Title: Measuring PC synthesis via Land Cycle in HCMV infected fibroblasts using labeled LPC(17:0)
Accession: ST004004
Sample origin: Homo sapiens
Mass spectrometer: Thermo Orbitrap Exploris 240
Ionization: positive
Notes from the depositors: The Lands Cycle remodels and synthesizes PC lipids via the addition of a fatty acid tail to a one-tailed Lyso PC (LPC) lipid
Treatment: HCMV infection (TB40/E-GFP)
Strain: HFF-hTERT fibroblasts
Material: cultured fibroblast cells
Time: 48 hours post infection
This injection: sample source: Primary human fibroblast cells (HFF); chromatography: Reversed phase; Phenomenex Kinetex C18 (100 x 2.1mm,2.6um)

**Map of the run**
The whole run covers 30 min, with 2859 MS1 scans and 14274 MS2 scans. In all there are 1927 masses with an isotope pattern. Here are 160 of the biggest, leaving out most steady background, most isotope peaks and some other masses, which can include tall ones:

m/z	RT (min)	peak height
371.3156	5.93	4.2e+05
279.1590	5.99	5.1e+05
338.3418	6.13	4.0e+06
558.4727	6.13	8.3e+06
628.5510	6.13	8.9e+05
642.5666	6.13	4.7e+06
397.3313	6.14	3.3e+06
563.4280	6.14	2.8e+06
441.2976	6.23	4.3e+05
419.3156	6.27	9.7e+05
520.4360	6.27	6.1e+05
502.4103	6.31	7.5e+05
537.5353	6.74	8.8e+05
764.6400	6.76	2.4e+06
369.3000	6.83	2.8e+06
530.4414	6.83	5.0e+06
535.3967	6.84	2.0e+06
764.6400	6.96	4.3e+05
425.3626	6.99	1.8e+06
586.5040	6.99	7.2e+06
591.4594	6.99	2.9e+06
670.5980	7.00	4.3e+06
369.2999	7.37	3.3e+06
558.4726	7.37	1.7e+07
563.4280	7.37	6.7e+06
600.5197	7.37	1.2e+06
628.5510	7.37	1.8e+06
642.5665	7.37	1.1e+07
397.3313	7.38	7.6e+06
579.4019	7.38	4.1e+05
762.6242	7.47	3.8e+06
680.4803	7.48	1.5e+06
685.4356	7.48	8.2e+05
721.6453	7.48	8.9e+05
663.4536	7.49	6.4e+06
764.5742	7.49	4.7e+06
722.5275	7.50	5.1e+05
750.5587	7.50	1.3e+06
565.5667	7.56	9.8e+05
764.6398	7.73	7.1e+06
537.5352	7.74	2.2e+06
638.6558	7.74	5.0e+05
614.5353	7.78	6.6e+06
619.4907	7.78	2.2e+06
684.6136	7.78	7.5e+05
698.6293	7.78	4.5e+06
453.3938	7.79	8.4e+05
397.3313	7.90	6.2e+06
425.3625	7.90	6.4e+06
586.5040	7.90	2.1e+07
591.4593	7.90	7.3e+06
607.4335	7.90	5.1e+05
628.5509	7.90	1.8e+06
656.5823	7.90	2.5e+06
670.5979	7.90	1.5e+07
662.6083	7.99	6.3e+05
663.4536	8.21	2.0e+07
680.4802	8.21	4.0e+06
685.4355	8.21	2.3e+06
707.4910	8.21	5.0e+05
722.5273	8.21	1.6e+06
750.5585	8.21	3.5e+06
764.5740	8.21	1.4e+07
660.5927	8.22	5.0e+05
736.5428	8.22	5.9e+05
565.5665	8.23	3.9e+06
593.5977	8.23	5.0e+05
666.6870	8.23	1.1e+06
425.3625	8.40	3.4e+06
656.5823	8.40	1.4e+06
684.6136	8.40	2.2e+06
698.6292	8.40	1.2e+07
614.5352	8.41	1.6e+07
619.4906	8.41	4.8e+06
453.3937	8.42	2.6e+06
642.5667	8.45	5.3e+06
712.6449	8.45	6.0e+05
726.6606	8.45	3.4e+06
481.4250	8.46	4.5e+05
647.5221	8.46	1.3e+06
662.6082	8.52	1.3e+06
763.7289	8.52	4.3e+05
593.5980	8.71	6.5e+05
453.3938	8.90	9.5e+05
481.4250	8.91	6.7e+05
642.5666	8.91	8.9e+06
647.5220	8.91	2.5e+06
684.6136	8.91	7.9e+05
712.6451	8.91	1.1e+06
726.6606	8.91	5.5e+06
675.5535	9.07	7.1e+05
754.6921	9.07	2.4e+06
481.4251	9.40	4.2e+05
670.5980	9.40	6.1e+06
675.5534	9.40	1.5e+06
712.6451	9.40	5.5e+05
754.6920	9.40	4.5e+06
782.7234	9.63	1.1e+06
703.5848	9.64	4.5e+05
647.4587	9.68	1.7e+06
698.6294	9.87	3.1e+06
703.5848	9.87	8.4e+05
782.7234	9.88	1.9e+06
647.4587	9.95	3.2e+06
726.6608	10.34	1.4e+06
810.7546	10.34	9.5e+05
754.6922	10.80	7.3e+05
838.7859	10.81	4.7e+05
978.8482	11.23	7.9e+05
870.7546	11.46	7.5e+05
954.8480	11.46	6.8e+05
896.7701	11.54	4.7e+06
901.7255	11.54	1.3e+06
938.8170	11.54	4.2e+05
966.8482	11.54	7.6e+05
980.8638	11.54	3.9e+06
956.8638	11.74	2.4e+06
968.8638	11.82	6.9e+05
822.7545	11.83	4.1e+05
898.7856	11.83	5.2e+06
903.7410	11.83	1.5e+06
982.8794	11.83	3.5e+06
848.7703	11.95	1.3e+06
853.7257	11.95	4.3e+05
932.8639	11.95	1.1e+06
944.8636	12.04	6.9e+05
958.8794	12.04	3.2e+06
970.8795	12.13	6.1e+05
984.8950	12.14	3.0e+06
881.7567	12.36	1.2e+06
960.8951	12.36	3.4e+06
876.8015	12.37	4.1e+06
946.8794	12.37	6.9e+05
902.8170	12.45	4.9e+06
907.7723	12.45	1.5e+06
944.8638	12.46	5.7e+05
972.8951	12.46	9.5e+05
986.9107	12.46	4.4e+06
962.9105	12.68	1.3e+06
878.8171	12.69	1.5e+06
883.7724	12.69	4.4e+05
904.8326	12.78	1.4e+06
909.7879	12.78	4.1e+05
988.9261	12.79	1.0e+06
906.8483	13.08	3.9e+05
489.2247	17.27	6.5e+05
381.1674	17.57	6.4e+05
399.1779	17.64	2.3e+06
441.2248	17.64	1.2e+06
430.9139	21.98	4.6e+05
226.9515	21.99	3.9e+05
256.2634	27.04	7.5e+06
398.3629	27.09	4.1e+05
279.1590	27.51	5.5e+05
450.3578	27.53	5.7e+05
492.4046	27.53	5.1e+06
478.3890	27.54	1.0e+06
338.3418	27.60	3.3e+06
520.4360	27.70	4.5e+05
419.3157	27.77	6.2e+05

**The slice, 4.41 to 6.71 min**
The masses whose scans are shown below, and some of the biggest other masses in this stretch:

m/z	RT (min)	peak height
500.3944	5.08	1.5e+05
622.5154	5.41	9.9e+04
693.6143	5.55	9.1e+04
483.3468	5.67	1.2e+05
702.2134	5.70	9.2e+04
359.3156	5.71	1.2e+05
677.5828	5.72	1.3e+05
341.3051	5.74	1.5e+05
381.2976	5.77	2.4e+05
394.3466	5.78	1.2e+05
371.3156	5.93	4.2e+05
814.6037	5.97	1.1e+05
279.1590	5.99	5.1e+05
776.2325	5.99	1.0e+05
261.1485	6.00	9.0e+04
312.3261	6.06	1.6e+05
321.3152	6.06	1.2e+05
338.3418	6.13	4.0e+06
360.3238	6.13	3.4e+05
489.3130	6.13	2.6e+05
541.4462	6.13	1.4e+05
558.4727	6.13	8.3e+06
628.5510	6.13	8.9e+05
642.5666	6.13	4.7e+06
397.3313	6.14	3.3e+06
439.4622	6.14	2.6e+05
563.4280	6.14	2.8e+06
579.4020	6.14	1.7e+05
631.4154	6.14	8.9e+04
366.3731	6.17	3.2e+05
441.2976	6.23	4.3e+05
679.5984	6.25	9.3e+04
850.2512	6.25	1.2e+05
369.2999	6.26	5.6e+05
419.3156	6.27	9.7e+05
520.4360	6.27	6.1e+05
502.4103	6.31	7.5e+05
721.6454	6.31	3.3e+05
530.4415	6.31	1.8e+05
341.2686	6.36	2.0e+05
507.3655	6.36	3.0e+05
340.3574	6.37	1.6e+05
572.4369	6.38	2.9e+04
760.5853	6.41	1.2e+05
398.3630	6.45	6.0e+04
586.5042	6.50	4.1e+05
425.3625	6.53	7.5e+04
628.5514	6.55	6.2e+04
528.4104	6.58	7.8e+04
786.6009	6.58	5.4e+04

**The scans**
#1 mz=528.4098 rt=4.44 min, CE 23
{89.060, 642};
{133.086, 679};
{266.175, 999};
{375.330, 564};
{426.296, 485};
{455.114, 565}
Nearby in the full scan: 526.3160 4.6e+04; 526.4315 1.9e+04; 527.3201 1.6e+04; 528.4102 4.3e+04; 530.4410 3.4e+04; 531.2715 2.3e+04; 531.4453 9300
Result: Ion formula probably C26H58NO9+. A better scan would help confirm this.
Peak assignments:
  89.060 C4H9O2+
  133.086 C6H13O3+
  266.175 C15H24NO3+

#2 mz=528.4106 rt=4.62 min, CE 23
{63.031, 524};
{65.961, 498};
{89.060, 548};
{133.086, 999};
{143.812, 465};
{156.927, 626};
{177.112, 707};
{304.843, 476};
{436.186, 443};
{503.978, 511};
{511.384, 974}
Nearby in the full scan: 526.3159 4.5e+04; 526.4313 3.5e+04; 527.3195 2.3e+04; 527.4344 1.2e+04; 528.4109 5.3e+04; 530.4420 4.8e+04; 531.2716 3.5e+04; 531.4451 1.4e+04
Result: Ion formula probably C26H58NO9+.
Peak assignments:
  89.060 C4H9O2+
  133.086 C6H13O3+
  177.112 C8H17O4+
  511.384 C26H55O9+ (NH3 lost)

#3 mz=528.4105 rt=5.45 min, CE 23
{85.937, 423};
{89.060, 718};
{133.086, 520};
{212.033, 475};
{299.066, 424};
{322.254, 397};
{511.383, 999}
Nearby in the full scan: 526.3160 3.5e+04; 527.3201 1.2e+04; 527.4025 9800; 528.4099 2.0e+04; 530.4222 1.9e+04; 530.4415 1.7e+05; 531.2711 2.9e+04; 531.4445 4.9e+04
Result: Ion formula probably C26H58NO9+.
Candidates for C26H54O9 [M+NH4]+, with the chance of each:
  0.39 CCCCCCCCCCOCCOCCOCCOCCOCCOCCOCCOCCO
  0.61 other
Peak assignments:
  89.060 C4H9O2+
  133.086 C6H13O3+
  511.383 C26H55O9+ (NH3 lost)

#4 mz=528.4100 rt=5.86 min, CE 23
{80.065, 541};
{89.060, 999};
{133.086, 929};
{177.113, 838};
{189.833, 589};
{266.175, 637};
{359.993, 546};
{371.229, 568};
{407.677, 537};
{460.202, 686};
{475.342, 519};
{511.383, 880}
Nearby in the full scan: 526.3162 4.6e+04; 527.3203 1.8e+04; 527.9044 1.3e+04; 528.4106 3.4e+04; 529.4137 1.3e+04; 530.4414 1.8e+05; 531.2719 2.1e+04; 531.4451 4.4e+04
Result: Ion formula probably C26H58NO9+.
Peak assignments:
  89.060 C4H9O2+
  133.086 C6H13O3+
  177.113 C8H17O4+
  266.175 C15H24NO3+
  511.383 C26H55O9+ (NH3 lost)

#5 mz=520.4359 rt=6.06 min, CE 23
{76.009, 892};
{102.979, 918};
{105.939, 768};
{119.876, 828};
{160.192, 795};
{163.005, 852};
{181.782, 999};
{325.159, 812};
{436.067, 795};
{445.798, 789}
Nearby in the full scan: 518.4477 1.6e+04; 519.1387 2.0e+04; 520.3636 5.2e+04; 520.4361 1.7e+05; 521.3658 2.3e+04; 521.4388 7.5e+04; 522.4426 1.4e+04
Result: Ion formula probably C32H58NO4+. A better scan would help confirm this. Some main peaks are unassigned, so the spectrum may be mixed.

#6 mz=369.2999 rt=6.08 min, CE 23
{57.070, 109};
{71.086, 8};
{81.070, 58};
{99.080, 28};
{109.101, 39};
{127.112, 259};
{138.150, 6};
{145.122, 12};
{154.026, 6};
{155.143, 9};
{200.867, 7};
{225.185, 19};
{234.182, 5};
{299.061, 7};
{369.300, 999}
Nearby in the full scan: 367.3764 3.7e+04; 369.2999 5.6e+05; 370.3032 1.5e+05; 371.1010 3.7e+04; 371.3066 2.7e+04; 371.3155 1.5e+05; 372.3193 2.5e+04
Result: The ion is C22H41O4+. Class: Fatty Acyls.
Peak assignments:
  57.070 C4H9+
  81.070 C6H9+
  99.080 C6H11O+
  109.101 C8H13+
  127.112 C8H15O+
  145.122 C8H17O2+
  225.185 C14H25O2+ (C8H16O2 lost)
  369.300 C22H41O4+ precursor

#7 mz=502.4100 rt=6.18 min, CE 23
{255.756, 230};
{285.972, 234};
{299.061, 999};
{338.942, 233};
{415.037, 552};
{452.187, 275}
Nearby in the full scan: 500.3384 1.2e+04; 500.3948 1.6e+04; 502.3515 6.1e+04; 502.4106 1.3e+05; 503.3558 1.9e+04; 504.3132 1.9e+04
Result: The ion is C28H56NO6+. A better scan would help confirm this. Some main peaks are unassigned, so the spectrum may be mixed.

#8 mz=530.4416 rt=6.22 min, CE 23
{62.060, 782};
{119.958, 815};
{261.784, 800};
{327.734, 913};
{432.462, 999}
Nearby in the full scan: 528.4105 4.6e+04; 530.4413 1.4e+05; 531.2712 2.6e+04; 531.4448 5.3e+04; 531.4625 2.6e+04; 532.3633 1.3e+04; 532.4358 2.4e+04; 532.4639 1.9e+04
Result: The ion is C30H60NO6+. A better scan would help confirm this. Some main peaks are unassigned, so the spectrum may be mixed.

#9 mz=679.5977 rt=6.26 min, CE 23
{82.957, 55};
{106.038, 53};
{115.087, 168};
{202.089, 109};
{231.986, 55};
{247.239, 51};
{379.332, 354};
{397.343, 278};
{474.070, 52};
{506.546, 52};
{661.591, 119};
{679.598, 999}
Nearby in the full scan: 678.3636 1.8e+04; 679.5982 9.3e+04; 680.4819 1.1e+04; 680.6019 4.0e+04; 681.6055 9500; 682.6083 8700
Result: Likely formula C41H78N2O5 ([M+H]+, ion C41H79N2O5+). A better scan would help confirm this.
Candidates, with the chance of each:
  0.13 CCCCCCCCC=CCCCCCCCC(=O)OC(CCCCCCCCC)CCCCCCCC(=O)NC(CCCN)C(=O)O as [M+H]+
  0.04 CCCCCCCCCCCCCCCC(O)CC(=O)OC(CCCCCCCCCCCCCCC)CC(=O)NC(CCCN)C(=O)O as [M+H-H2O]+
  0.83 other
Peak assignments:
  115.087 C5H11N2O+
  247.239 C13H31N2O2+
  379.332 C23H43N2O2+
  397.343 C23H45N2O3+
  679.598 C41H79N2O5+ precursor

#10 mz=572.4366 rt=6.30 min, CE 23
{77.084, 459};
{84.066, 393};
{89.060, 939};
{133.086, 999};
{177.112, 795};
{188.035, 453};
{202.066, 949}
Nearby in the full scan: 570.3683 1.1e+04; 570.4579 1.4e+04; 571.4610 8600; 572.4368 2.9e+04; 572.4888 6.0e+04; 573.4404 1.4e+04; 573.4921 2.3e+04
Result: [M+NH4]+ of C28H58O10; a weak lead is CCCCCCCCCCOCCOCCOCCOCCOCCOCCOCCOCCOCCO or something close to it. The spectrum may be mixed.
Peak assignments:
  89.060 C4H9O2+
  133.086 C6H13O3+
  177.112 C8H17O4+

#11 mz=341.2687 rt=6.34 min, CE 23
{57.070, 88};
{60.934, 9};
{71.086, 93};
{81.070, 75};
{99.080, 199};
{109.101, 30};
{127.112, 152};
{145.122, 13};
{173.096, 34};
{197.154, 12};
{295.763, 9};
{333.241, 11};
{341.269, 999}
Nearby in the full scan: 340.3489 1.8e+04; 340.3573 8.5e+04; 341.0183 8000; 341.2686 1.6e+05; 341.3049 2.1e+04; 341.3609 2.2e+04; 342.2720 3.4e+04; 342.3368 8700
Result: The ion is C20H37O4+.
Peak assignments:
  57.070 C4H9+
  71.086 C5H11+
  81.070 C6H9+
  99.080 C6H11O+
  109.101 C8H13+
  127.112 C8H15O+
  145.122 C8H17O2+ (C12H20O2 lost)
  173.096 C12H13O+
  197.154 C12H21O2+ (C8H16O2 lost)
  341.269 C20H37O4+ precursor

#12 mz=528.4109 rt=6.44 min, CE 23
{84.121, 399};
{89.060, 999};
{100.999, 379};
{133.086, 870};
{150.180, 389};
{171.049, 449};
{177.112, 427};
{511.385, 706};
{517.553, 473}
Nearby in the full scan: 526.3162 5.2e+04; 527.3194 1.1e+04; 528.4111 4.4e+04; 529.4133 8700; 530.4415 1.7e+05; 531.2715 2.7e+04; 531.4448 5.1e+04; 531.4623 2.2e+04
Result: [M+NH4]+ of C26H54O9; a weak lead is CCCCCCCCCCOCCOCCOCCOCCOCCOCCOCCOCCO or something close to it.
Peak assignments:
  89.060 C4H9O2+
  133.086 C6H13O3+
  177.112 C8H17O4+
  511.385 C26H55O9+ (NH3 lost)

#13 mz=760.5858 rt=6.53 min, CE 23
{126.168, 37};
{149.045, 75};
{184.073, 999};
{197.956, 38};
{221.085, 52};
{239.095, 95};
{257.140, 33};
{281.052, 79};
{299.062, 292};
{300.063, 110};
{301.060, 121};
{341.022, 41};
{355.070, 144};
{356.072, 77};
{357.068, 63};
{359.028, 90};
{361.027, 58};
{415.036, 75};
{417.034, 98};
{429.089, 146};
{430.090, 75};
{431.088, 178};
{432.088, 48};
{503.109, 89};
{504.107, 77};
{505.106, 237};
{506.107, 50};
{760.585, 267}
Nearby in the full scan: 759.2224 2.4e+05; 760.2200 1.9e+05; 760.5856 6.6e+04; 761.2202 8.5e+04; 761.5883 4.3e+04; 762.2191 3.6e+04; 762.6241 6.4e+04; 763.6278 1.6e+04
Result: Likely formula C42H82NO8P ([M+H]+, ion C42H83NO8P+). The spectrum may be mixed.

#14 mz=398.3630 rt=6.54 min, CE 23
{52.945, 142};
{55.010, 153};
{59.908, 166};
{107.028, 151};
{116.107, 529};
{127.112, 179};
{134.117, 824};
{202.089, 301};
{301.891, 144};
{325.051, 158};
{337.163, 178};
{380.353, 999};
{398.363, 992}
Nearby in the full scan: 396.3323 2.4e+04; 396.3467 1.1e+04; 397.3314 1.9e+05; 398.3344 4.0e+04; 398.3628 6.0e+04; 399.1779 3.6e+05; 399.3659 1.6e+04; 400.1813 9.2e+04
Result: Tentatively the lipid FA 18:1 amide of diisopropanolamine (C24H47NO3, [M+H]+). A better scan would help confirm this.
Peak assignments:
  116.107 C6H14NO+
  127.112 C8H15O+
  134.117 C6H16NO2+
  380.353 C24H46NO2+ (H2O lost)
  398.363 C24H48NO3+ precursor

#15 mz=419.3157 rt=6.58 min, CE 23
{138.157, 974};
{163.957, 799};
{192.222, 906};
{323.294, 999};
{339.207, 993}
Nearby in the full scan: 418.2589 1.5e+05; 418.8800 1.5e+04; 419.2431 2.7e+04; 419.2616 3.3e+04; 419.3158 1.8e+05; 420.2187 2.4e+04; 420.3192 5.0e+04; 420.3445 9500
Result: Ion formula probably C26H43O4+. Some main peaks are unassigned, so the spectrum may be mixed.

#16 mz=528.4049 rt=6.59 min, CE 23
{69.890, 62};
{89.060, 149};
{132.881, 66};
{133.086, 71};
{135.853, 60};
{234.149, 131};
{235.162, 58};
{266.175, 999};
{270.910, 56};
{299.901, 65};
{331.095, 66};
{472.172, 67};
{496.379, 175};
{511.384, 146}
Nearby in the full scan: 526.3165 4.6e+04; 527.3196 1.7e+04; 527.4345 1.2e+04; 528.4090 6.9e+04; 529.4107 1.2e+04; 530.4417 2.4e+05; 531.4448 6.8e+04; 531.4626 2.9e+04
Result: Neutral losses: CH4O to 496.379.

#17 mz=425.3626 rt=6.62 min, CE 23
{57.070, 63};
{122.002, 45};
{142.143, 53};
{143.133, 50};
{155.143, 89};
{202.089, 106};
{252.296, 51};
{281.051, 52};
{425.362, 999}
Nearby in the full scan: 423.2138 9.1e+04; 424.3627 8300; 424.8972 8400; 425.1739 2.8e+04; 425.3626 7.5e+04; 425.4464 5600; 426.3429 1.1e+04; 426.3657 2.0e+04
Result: The ion is C26H49O4+. A better scan would help confirm this.

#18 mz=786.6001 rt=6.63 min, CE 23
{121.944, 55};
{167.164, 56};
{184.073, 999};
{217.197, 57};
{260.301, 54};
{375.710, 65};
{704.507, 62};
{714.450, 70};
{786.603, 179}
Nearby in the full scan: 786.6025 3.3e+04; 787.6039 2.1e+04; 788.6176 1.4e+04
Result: phosphatidylcholine; PC 36:2; C44H84NO8P; [M+H]+. Only the total of carbons and double bonds is known.
Peak assignments:
  184.073 C5H15NO4P+
  786.603 C44H85NO8P+ precursor

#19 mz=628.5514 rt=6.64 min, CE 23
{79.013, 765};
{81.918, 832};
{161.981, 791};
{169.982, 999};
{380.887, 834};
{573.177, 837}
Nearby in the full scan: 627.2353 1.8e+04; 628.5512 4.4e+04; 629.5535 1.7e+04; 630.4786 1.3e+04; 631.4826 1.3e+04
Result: Reads as inorganic or metal-containing ion.

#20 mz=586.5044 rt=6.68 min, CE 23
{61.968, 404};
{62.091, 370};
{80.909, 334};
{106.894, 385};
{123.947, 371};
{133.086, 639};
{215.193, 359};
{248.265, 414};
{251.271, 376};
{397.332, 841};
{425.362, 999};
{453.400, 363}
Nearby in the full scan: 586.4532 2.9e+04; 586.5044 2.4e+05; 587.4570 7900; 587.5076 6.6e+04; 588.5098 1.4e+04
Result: Ion formula probably C34H68NO6+.

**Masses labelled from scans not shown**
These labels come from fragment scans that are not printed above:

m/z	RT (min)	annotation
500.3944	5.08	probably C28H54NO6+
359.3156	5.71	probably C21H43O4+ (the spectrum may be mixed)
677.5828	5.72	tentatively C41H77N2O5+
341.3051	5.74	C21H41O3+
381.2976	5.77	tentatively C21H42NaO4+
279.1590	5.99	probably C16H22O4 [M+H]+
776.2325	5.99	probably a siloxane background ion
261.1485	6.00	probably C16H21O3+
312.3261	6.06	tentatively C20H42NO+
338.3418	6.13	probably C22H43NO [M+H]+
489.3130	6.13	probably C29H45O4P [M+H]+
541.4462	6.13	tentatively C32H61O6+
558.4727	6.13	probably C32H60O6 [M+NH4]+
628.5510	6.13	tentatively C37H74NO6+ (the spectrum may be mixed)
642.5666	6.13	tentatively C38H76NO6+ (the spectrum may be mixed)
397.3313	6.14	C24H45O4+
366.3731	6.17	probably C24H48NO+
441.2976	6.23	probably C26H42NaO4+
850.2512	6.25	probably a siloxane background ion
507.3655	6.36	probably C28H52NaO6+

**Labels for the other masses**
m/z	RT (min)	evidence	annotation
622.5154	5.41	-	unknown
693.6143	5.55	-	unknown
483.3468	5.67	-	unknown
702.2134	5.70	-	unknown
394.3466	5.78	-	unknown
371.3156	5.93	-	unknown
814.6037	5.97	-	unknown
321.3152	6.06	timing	probably [M+H-NH3]+ of the molecule that gives 338.3418 (C22H43NO)
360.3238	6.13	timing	probably [M+Na]+ of the molecule that gives 338.3418 (C22H43NO)
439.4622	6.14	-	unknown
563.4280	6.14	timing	probably [M+Na]+ of the molecule that gives 558.4727 (C32H60O6)
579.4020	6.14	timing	probably [M+K]+ of the molecule that gives 558.4727 (C32H60O6)
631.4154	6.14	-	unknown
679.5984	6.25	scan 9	probably C41H78N2O5 [M+H]+
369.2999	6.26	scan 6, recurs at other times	C22H41O4+ (perhaps background, or a peak's tail)
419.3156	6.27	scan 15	tentatively C26H43O4+ (the spectrum may be mixed)
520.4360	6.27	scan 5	tentatively C32H58NO4+ (the spectrum may be mixed)
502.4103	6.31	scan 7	probably C28H56NO6+ (the spectrum may be mixed)
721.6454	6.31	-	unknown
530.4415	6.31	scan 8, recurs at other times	probably C30H60NO6+ (the spectrum may be mixed) (perhaps background, or a peak's tail)
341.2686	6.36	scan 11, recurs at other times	C20H37O4+ (perhaps background, or a peak's tail)
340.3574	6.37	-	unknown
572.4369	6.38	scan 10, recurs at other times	tentatively CCCCCCCCCCOCCOCCOCCOCCOCCOCCOCCOCCOCCO or an isomer, C28H58O10 [M+NH4]+ (the spectrum may be mixed), usually a lab contaminant (perhaps background, or a peak's tail)
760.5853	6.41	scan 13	probably C42H82NO8P [M+H]+ (the spectrum may be mixed)
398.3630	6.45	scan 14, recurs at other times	tentatively FA 18:1 amide of diisopropanolamine, C24H47NO3 [M+H]+, usually a lab contaminant (perhaps background, or a peak's tail)
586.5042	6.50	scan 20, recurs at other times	tentatively C34H68NO6+ (perhaps background, or a peak's tail)
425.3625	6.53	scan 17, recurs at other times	probably C26H49O4+ (perhaps background, or a peak's tail)
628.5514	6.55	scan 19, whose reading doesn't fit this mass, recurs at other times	unknown (perhaps background, or a peak's tail)
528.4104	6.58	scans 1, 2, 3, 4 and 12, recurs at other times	tentatively CCCCCCCCCCOCCOCCOCCOCCOCCOCCOCCOCCO or an isomer, C26H54O9 [M+NH4]+, usually a lab contaminant (perhaps background, or a peak's tail)
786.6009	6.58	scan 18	PC 36:2, C44H84NO8P [M+H]+

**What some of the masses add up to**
- At 6.13 min, 3 masses probably come from one molecule, C32H60O6: 558.4727 [M+NH4]+, 563.4280 [M+Na]+ and 579.4020 [M+K]+.
- At 6.13 min, 3 masses probably come from one molecule, C22H43NO: 338.3418 [M+H]+, 360.3238 [M+Na]+ and 321.3152 [M+H-NH3]+.